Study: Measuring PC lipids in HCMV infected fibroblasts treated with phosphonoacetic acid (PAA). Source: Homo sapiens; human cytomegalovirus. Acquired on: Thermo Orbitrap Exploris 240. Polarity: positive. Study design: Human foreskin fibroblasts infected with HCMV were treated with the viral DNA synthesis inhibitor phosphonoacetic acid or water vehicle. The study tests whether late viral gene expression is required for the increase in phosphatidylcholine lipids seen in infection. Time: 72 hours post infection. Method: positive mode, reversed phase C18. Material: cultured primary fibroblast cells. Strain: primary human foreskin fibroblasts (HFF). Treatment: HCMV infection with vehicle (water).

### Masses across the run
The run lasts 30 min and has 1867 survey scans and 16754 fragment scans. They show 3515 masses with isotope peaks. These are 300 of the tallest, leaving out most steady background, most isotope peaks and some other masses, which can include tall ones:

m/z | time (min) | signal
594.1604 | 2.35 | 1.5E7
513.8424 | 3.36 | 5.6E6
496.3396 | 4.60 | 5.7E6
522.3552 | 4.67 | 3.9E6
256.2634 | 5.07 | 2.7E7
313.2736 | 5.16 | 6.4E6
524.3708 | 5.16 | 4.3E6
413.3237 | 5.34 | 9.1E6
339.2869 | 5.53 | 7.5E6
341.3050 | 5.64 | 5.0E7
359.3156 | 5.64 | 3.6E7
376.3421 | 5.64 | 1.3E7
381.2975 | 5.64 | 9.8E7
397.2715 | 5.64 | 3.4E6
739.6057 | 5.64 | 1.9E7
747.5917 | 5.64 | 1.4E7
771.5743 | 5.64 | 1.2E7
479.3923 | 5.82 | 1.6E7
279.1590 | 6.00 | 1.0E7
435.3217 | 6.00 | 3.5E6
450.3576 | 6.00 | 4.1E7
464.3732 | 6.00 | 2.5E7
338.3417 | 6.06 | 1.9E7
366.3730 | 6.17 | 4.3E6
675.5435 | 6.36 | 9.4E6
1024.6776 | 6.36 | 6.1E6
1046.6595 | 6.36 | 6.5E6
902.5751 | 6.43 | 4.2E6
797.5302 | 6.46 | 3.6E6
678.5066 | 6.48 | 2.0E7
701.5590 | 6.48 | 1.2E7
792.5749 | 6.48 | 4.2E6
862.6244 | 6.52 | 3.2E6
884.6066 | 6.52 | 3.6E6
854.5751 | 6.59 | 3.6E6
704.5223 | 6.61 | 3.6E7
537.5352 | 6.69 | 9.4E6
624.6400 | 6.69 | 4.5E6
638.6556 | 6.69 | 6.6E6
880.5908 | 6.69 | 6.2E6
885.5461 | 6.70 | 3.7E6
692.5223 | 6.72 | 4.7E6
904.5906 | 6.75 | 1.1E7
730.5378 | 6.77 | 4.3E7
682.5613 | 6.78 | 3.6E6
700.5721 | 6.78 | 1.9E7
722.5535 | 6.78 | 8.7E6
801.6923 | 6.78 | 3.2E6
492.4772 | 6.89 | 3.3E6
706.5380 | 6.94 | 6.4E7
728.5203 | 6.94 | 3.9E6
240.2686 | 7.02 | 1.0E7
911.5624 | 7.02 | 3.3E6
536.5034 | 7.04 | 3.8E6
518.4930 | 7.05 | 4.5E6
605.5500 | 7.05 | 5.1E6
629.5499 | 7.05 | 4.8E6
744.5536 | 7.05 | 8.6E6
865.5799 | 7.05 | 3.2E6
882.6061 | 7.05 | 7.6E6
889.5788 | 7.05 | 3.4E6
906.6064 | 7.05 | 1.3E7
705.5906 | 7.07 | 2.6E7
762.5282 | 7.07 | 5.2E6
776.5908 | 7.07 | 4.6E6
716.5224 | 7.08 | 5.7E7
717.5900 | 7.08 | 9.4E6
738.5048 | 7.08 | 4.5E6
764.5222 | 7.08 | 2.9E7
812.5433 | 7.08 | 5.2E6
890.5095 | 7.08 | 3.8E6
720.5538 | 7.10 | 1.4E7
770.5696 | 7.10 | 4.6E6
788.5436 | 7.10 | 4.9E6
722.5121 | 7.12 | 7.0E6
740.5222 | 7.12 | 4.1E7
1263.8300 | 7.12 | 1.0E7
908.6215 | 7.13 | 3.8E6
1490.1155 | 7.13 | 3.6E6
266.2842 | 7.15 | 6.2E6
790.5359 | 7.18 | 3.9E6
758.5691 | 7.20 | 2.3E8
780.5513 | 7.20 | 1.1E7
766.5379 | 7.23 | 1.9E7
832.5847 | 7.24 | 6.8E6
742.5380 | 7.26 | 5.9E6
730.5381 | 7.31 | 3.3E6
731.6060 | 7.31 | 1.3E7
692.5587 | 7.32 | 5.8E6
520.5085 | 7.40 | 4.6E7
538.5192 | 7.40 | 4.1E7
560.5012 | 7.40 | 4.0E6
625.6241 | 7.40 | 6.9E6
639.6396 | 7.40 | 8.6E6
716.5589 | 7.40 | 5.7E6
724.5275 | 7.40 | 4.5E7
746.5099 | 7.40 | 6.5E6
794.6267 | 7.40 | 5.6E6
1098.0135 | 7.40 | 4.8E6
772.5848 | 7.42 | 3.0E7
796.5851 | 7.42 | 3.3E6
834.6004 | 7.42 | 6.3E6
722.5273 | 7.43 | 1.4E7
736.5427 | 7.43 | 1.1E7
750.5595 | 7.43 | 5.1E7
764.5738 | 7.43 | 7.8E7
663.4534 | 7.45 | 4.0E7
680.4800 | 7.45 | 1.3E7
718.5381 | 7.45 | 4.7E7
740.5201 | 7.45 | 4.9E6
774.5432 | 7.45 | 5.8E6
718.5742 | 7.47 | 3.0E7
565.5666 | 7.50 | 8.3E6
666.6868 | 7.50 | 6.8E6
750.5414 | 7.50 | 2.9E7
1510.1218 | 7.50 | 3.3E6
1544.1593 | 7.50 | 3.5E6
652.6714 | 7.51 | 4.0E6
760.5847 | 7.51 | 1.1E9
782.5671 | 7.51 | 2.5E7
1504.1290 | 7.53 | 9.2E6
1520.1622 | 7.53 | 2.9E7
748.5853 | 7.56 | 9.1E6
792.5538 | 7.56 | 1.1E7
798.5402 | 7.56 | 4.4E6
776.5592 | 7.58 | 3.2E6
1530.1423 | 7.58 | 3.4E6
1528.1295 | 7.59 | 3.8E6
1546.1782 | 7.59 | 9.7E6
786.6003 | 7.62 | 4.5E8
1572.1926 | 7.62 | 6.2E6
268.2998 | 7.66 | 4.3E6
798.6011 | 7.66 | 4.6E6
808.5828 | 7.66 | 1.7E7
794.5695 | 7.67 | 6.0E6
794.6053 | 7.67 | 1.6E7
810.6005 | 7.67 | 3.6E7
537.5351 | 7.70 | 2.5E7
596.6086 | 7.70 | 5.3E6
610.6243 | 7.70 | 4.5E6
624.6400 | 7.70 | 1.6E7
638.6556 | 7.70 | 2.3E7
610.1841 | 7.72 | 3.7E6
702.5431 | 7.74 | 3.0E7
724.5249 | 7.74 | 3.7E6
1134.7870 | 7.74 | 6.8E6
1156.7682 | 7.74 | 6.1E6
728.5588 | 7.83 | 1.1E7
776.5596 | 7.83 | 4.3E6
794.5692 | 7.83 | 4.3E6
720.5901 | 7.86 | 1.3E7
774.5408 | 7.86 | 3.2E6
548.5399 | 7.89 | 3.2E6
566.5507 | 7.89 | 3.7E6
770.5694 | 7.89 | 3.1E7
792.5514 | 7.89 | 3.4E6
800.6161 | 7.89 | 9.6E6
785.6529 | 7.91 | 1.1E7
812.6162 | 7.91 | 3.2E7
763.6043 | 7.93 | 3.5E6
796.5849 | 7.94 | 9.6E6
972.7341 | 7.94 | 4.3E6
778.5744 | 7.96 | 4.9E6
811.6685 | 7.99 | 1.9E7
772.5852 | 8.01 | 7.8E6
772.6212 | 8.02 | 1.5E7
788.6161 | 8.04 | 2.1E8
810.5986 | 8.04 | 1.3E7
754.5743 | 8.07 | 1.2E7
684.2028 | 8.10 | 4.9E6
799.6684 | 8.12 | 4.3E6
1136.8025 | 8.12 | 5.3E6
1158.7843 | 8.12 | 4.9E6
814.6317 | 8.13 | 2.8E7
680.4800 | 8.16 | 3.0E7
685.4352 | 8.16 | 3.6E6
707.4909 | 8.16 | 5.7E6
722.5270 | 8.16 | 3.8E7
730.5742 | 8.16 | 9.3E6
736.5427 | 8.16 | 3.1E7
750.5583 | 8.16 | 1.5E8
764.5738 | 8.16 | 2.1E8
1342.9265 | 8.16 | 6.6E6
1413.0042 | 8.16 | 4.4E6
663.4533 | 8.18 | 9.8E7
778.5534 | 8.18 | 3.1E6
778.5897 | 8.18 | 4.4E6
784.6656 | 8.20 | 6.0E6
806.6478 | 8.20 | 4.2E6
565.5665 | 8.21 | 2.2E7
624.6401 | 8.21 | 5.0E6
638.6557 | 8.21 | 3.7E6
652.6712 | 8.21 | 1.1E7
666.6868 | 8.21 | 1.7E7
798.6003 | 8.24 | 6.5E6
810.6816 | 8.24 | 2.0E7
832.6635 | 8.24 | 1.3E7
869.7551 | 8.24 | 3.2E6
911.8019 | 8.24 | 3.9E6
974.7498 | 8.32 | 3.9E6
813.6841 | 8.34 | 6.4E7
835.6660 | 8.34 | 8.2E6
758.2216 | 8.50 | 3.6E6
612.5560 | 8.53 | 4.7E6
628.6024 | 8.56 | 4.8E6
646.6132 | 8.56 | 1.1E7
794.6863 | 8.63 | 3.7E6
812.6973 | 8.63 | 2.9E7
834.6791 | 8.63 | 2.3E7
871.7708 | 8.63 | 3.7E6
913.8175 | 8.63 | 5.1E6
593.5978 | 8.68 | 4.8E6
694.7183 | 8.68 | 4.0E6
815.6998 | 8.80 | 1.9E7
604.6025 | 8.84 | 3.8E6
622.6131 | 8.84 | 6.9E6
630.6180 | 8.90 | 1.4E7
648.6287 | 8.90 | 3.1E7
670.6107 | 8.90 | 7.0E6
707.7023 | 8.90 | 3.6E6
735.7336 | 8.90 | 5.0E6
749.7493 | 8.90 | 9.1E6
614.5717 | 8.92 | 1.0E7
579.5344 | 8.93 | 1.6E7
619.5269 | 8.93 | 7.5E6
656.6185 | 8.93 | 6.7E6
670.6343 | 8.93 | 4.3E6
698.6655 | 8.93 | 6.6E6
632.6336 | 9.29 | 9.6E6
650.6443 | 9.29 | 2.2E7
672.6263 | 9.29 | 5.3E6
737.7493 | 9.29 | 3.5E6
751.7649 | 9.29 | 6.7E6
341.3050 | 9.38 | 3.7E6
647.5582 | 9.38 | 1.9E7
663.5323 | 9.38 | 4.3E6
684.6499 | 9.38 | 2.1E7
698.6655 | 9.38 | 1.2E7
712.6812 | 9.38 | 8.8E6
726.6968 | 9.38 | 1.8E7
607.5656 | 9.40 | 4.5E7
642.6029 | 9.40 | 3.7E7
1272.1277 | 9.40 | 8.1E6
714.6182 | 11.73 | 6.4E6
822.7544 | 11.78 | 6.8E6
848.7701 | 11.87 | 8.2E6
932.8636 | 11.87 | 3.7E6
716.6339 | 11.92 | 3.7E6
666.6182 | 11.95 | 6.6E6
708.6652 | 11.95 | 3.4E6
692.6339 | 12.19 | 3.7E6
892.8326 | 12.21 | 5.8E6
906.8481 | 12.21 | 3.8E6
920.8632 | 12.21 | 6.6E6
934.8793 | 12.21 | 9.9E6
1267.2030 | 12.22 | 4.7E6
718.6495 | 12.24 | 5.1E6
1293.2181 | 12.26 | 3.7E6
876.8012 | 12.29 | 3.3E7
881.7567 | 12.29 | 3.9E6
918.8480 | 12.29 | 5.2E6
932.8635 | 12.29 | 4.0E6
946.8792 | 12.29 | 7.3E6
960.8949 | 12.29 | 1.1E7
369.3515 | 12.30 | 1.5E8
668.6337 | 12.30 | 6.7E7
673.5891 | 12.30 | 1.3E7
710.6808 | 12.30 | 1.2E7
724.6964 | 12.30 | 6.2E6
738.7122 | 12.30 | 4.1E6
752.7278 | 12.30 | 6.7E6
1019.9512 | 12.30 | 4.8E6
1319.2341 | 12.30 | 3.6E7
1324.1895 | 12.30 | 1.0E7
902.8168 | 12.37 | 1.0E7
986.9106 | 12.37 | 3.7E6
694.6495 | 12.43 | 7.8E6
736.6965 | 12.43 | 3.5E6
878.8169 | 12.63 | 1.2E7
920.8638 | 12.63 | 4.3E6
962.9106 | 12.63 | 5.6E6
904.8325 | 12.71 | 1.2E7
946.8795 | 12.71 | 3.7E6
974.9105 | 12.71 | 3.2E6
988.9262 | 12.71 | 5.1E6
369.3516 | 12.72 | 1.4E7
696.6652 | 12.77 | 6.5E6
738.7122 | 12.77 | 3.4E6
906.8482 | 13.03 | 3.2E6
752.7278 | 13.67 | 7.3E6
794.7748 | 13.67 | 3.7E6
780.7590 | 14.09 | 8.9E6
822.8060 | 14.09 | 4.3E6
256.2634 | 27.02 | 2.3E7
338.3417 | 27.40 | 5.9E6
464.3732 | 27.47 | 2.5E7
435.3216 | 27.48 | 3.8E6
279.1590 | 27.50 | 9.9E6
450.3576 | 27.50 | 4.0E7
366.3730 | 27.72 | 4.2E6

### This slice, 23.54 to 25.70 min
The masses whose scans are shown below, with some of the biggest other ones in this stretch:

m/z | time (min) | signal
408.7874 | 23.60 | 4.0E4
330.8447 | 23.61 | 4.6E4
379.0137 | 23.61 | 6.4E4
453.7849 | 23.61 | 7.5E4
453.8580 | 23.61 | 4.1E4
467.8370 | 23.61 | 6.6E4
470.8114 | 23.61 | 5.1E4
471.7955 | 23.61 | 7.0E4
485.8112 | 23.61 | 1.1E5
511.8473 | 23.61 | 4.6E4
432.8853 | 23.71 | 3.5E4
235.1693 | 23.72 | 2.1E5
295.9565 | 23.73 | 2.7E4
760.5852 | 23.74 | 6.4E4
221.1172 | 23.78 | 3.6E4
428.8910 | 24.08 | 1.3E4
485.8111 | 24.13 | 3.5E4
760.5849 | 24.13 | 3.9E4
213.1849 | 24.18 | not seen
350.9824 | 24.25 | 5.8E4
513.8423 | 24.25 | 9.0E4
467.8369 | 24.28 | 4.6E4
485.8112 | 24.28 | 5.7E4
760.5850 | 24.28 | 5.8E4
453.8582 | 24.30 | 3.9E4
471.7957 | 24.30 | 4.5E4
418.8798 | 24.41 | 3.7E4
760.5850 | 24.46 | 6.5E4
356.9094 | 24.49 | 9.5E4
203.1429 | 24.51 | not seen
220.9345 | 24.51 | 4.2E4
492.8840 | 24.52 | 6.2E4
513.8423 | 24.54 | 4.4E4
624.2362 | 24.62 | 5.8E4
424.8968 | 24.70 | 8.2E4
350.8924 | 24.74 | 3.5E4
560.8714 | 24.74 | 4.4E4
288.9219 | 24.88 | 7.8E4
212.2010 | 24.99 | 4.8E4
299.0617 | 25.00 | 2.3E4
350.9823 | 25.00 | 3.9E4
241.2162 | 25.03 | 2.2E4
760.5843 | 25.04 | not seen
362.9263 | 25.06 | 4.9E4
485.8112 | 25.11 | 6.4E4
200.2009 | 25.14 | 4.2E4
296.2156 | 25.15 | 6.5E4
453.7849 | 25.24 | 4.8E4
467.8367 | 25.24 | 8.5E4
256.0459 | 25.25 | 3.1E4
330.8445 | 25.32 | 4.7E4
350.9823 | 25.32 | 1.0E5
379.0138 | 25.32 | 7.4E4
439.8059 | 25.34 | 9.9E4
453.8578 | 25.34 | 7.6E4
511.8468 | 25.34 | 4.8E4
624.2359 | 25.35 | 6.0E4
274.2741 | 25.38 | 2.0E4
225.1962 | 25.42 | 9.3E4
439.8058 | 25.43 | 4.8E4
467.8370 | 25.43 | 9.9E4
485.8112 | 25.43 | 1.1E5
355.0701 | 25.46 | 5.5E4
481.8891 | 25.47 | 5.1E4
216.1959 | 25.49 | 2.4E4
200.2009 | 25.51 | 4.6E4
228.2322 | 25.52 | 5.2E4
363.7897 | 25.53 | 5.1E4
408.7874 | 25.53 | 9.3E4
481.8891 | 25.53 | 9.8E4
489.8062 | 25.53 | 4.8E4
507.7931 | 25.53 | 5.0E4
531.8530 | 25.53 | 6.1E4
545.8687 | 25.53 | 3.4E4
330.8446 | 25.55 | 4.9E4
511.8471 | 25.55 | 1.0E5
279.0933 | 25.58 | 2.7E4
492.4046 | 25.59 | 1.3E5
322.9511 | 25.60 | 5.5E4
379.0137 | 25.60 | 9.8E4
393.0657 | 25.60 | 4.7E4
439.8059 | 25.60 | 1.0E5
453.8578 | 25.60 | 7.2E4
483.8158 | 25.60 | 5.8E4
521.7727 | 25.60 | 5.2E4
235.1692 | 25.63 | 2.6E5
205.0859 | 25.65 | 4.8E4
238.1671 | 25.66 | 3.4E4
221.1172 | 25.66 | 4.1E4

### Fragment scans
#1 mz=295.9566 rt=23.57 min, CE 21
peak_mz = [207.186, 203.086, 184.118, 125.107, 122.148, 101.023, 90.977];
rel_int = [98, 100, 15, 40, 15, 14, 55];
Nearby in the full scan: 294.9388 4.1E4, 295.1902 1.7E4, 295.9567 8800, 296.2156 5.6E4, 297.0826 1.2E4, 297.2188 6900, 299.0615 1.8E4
No formula scored well. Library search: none. The spectrum may be mixed.

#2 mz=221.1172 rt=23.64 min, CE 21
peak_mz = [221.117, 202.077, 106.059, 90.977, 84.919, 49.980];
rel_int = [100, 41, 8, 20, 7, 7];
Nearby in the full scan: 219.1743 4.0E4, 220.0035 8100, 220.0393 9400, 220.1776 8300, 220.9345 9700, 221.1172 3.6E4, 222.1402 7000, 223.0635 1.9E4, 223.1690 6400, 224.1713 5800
Ion formula probably C13H17O3+. Possibly formed in the source.

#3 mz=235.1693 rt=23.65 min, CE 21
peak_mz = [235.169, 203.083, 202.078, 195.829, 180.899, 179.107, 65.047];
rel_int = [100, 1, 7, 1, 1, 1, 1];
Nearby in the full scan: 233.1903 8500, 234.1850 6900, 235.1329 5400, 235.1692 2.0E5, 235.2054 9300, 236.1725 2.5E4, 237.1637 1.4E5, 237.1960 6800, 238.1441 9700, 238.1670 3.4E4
Ion formula probably C15H23O2+.

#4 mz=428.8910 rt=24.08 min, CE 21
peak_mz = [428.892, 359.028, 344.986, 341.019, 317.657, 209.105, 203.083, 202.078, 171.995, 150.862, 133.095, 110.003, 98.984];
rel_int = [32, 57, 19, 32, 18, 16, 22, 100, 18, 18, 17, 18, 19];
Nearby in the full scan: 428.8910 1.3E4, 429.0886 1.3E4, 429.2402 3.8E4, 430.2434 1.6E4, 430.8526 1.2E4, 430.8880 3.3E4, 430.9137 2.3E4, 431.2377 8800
Ion formula C9H16Cl6O4P+; adduct and structure open. A better scan would help confirm this. Much of the strong signal is not assigned to this ion. The spectrum may be mixed.

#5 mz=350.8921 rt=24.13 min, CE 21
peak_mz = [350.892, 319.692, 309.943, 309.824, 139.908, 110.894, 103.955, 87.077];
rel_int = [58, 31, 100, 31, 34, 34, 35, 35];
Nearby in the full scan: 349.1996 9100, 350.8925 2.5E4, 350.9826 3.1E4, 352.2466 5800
Likely inorganic or metal-containing ion. Confidence 0.65. The spectrum may be mixed.

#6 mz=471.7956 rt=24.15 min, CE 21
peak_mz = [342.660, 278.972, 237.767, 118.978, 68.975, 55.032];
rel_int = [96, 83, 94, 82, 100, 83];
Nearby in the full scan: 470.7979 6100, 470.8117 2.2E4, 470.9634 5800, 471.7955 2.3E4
Likely inorganic or metal-containing ion. Confidence 0.65.

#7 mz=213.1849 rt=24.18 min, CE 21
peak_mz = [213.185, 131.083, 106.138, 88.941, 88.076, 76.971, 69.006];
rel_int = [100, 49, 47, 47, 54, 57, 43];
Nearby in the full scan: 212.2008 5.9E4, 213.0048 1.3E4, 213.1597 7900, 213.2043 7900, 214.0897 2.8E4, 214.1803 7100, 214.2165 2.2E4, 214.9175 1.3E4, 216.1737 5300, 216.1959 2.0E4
Ion formula probably C13H25O2+. This ion alone may not settle the call.

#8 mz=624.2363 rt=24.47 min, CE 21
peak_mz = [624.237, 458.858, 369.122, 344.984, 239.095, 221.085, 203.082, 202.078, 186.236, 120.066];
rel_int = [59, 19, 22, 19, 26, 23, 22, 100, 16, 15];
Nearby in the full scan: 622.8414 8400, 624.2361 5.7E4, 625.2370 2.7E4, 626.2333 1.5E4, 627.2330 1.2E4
Formula candidates: C30H37F3N3O6S+ 0.19. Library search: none.

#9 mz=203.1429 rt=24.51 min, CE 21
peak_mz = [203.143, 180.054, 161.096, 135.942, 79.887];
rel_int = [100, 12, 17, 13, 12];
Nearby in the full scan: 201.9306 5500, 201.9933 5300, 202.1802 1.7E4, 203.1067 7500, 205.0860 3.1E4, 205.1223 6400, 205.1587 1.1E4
Ion formula probably C14H19O+.

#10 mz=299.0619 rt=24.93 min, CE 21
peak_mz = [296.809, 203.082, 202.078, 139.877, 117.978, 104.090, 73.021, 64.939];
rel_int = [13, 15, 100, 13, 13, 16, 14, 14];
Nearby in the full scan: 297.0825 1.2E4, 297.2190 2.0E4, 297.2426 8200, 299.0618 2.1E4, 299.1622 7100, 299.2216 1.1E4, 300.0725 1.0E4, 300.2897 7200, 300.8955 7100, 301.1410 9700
Ion formula probably C20H12OP+. Possibly formed in the source.

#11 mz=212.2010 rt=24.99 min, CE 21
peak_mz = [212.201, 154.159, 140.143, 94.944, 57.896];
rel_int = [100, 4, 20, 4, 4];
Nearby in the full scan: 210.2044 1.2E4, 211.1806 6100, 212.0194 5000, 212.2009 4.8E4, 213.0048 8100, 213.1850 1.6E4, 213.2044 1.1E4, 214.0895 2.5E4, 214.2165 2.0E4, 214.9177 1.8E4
Ion formula C13H26NO+; adduct and structure open. Confidence 0.91.
Fragment ions:
  140.143 C9H18N+ loss of C4H8O
  154.159 C10H20N+ loss of C3H6O
  212.201 C13H26NO+ precursor

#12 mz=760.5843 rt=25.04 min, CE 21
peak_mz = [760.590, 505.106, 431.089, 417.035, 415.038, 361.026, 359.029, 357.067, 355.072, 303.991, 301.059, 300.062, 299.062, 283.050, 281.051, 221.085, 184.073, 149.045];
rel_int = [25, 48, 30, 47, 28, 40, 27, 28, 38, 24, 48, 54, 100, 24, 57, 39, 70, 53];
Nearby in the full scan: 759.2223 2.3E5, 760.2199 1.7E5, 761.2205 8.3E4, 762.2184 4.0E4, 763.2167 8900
PC 34:1, C42H82NO8P, [M+H]+; phosphatidylcholine by its class-specific fragments.
Fragment ions:
  149.045 C5H9O5+
  184.073 C5H15NO4P+
  760.590 C42H83NO8P+ precursor

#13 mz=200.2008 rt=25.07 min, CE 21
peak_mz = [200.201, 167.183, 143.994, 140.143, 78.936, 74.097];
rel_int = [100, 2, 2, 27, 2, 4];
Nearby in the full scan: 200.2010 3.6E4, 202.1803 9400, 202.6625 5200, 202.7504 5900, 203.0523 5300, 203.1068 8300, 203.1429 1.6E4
Ion formula C12H26NO+; adduct and structure open. Confidence 1.00.
Fragment ions:
  74.097 C4H12N+
  140.143 C9H18N+ loss of C3H8O
  200.201 C12H26NO+ precursor

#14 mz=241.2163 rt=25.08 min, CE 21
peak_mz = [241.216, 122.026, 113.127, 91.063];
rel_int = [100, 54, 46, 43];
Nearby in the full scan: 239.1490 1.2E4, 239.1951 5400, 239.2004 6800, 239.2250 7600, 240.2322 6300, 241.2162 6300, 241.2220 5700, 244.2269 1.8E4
Ion formula probably C15H29O2+.

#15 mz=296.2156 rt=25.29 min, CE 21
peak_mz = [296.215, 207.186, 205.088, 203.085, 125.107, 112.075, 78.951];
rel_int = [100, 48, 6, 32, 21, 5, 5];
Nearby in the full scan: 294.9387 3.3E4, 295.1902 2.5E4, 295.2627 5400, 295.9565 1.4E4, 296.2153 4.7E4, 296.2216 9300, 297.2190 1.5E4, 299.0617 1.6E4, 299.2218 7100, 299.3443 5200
No formula scored well. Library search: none.

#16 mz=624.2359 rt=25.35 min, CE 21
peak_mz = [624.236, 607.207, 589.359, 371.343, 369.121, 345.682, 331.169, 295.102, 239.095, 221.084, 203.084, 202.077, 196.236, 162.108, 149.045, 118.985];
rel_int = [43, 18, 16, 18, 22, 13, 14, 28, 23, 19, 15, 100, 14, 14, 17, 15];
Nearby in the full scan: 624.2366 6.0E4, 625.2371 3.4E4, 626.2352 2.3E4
No formula scored well. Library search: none.

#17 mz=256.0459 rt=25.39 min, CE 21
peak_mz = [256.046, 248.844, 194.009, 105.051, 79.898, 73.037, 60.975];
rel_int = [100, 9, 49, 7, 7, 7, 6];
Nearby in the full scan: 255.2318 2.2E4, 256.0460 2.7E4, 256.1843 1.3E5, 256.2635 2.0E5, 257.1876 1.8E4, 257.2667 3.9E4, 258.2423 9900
Formula candidates: C11H14NO2S2+ 0.13. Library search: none. The spectrum may be mixed.

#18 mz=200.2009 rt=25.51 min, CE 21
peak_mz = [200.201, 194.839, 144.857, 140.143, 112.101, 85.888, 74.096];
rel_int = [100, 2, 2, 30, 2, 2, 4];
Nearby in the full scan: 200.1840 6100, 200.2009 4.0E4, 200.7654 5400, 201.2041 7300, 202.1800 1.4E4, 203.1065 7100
Ion formula C12H26NO+; adduct and structure open. Confidence 0.96.
Fragment ions:
  74.096 C4H12N+
  140.143 C9H18N+ loss of C3H8O
  200.201 C12H26NO+ precursor

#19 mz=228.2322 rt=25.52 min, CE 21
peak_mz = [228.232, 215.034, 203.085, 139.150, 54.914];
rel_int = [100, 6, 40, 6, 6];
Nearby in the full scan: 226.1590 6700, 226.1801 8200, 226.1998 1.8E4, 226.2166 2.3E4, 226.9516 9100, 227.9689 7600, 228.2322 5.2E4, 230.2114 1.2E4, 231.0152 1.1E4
Ion formula probably C14H30NO+.

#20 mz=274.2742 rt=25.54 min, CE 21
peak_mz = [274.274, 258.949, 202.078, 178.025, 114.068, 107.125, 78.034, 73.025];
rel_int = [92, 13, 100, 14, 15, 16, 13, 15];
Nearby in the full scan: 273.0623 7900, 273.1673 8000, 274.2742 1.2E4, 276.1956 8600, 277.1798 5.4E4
Ion formula probably C16H36NO2+. Much of the strong signal is not assigned to this ion.

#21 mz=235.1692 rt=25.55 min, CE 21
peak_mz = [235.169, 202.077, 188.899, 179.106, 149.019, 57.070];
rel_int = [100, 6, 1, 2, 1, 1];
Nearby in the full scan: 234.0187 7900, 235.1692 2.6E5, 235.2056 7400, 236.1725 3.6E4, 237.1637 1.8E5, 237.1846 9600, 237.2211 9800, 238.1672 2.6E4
Ion formula probably C15H23O2+.

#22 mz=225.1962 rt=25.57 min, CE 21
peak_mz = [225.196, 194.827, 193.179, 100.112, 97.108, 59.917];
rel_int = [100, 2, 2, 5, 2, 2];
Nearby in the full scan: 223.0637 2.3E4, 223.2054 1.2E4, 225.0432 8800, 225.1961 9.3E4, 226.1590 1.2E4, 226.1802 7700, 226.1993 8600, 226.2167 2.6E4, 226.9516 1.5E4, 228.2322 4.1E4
Ion formula probably C13H25N2O+.

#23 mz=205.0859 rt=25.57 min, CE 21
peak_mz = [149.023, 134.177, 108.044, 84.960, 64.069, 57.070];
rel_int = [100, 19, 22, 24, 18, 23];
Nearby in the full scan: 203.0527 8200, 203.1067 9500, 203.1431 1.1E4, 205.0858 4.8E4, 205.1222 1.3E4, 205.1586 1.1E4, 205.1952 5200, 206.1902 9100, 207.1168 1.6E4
Ion formula C12H13O3+; adduct and structure open. Confidence 0.98.
Fragment ions:
  57.070 C4H9+
  149.023 C8H5O3+ loss of C4H8

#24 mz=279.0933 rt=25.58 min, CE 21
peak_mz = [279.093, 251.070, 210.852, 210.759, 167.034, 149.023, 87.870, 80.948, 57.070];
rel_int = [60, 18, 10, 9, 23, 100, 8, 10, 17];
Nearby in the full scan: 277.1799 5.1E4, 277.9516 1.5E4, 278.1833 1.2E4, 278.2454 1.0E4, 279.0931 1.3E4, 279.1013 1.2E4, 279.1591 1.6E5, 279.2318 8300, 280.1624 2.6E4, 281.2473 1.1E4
Ion formula probably C18H16OP+. This spectrum alone may not be enough to confirm it. Much of the strong signal is not assigned to this ion. The spectrum may be mixed.

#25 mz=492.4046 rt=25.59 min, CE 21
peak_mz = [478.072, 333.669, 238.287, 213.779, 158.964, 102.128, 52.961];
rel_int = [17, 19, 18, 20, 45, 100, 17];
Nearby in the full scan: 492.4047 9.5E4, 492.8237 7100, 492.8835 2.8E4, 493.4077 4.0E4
Ion formula probably C30H54NO4+. A better scan would help confirm this. Much of the strong signal is not assigned to this ion.

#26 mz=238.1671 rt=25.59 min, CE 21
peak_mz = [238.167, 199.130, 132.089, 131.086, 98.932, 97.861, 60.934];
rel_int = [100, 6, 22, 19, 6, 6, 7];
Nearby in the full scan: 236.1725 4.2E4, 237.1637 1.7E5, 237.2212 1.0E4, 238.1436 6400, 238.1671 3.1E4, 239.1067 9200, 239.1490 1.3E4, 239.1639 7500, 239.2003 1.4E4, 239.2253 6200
Ion formula C18H21+; adduct and structure open. What was isolated is the M+1 isotope of that ion.

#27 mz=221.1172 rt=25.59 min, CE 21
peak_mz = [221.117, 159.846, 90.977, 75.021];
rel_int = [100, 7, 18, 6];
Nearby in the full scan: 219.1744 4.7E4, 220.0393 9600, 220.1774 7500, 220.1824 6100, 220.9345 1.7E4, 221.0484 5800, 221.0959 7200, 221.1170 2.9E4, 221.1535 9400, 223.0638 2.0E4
Ion formula probably C13H17O3+. A better scan would help confirm this. The spectrum may be mixed.

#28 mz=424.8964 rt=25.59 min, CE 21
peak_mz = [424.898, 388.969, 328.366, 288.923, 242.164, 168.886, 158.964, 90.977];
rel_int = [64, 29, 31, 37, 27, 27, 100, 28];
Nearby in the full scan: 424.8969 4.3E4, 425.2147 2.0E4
Likely inorganic or metal-containing ion. Confidence 0.80.

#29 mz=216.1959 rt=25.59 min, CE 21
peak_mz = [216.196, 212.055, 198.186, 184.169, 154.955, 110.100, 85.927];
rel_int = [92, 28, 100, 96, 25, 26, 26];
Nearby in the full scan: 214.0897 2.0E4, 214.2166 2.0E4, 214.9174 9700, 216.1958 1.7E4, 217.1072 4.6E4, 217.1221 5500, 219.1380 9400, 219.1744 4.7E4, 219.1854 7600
Likely formula C12H25NO2 ([M+H]+, ion C12H26NO2+). A better scan would help confirm this. Confidence 0.86.
Fragment ions:
  184.169 C11H22NO+ loss of CH4O
  198.186 C12H24NO+ loss of H2O
  216.196 C12H26NO2+ precursor

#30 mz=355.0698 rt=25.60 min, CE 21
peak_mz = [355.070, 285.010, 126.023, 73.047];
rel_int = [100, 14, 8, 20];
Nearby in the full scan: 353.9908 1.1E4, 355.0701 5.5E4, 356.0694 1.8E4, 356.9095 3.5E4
Likely siloxane background ion. A better scan would help confirm this. Confidence 0.93.

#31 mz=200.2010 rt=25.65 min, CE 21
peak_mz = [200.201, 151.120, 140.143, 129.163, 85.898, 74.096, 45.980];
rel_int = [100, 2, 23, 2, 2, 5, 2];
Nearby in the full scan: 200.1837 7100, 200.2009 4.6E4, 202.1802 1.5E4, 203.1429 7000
Ion formula C12H26NO+; adduct and structure open. Confidence 0.95.
Fragment ions:
  74.096 C4H12N+
  140.143 C9H18N+ loss of C3H8O
  200.201 C12H26NO+ precursor

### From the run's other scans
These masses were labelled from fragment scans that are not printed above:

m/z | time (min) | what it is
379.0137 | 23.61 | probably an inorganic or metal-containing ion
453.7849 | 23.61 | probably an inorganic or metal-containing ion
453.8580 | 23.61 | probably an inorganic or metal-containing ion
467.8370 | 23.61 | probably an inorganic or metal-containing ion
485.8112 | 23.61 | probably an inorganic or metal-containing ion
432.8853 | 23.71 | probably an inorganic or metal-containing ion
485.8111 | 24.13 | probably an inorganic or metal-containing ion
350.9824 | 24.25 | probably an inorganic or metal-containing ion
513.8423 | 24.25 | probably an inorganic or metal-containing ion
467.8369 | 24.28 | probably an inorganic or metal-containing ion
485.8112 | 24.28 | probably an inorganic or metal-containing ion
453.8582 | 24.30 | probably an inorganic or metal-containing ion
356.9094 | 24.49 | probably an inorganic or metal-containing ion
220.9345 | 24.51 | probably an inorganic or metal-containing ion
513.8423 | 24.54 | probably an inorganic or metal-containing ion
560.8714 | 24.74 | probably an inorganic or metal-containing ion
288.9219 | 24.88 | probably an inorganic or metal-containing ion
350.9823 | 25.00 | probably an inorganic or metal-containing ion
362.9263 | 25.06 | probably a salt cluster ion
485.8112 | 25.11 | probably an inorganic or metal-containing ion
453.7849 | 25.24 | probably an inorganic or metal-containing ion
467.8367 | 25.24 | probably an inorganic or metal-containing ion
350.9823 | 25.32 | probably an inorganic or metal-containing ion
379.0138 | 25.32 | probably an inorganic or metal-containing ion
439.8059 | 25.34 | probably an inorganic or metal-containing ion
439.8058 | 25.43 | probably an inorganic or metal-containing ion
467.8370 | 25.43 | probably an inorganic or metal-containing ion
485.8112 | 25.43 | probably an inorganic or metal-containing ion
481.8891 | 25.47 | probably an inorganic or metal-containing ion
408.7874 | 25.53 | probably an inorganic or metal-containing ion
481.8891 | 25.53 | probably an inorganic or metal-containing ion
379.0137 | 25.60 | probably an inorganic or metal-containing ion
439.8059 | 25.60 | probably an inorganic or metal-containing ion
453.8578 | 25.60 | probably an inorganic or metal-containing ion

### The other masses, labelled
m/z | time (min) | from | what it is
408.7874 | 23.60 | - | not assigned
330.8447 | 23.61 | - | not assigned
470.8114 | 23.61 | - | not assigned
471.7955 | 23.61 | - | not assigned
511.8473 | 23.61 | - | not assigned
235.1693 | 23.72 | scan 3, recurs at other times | tentatively C15H23O2+ (perhaps background, or a peak's tail)
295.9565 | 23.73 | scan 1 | not assigned
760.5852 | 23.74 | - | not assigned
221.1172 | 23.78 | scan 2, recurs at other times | tentatively C13H17O3+ (perhaps background, or a peak's tail)
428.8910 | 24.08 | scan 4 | probably C9H16Cl6O4P+ (the spectrum may be mixed)
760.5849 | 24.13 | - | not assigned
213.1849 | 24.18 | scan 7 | tentatively C13H25O2+ (not in the survey scan, so doubtful)
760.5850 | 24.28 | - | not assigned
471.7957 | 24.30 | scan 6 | probably an inorganic or metal-containing ion
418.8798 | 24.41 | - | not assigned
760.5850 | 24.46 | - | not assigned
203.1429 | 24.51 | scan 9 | tentatively C14H19O+ (not in the survey scan, so doubtful)
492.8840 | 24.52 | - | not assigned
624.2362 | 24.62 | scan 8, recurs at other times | not assigned (perhaps background, or a peak's tail)
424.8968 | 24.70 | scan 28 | probably an inorganic or metal-containing ion
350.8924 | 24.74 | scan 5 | probably an inorganic or metal-containing ion
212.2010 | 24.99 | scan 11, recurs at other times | C13H26NO+ (perhaps background, or a peak's tail)
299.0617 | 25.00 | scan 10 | tentatively C20H12OP+
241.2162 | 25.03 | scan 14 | tentatively C15H29O2+
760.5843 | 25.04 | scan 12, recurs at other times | PC 34:1, C42H82NO8P [M+H]+ (not in the survey scan, so doubtful) (perhaps background, or a peak's tail)
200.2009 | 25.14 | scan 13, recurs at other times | C12H26NO+ (perhaps background, or a peak's tail)
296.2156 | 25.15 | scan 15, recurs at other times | not assigned (perhaps background, or a peak's tail)
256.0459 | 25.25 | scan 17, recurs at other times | not assigned (perhaps background, or a peak's tail)
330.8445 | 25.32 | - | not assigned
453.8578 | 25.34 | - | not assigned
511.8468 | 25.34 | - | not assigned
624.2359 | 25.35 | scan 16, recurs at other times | not assigned (perhaps background, or a peak's tail)
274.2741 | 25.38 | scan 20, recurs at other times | tentatively C16H36NO2+ (the spectrum may be mixed) (perhaps background, or a peak's tail)
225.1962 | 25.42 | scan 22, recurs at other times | tentatively C13H25N2O+ (perhaps background, or a peak's tail)
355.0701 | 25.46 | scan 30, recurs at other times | probably a siloxane background ion (perhaps background, or a peak's tail)
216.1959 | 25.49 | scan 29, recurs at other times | probably C12H25NO2 [M+H]+ (perhaps background, or a peak's tail)
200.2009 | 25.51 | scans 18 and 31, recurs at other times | C12H26NO+ (perhaps background, or a peak's tail)
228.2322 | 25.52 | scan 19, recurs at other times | tentatively C14H30NO+ (perhaps background, or a peak's tail)
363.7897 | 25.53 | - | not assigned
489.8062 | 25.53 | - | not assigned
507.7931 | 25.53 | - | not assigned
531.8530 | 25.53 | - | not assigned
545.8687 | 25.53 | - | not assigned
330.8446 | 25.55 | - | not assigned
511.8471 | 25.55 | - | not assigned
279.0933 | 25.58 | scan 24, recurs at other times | tentatively C18H16OP+ (the spectrum may be mixed) (perhaps background, or a peak's tail)
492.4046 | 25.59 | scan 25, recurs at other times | tentatively C30H54NO4+ (the spectrum may be mixed) (perhaps background, or a peak's tail)
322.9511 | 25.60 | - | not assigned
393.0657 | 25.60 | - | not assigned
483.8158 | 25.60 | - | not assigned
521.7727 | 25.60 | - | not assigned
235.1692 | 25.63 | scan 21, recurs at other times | tentatively C15H23O2+ (perhaps background, or a peak's tail)
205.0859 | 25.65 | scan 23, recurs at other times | C12H13O3+ (perhaps background, or a peak's tail)
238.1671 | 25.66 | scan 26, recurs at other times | perhaps an isotope peak of C18H21+ (perhaps background, or a peak's tail)
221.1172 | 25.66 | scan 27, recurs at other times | tentatively C13H17O3+ (the spectrum may be mixed) (perhaps background, or a peak's tail)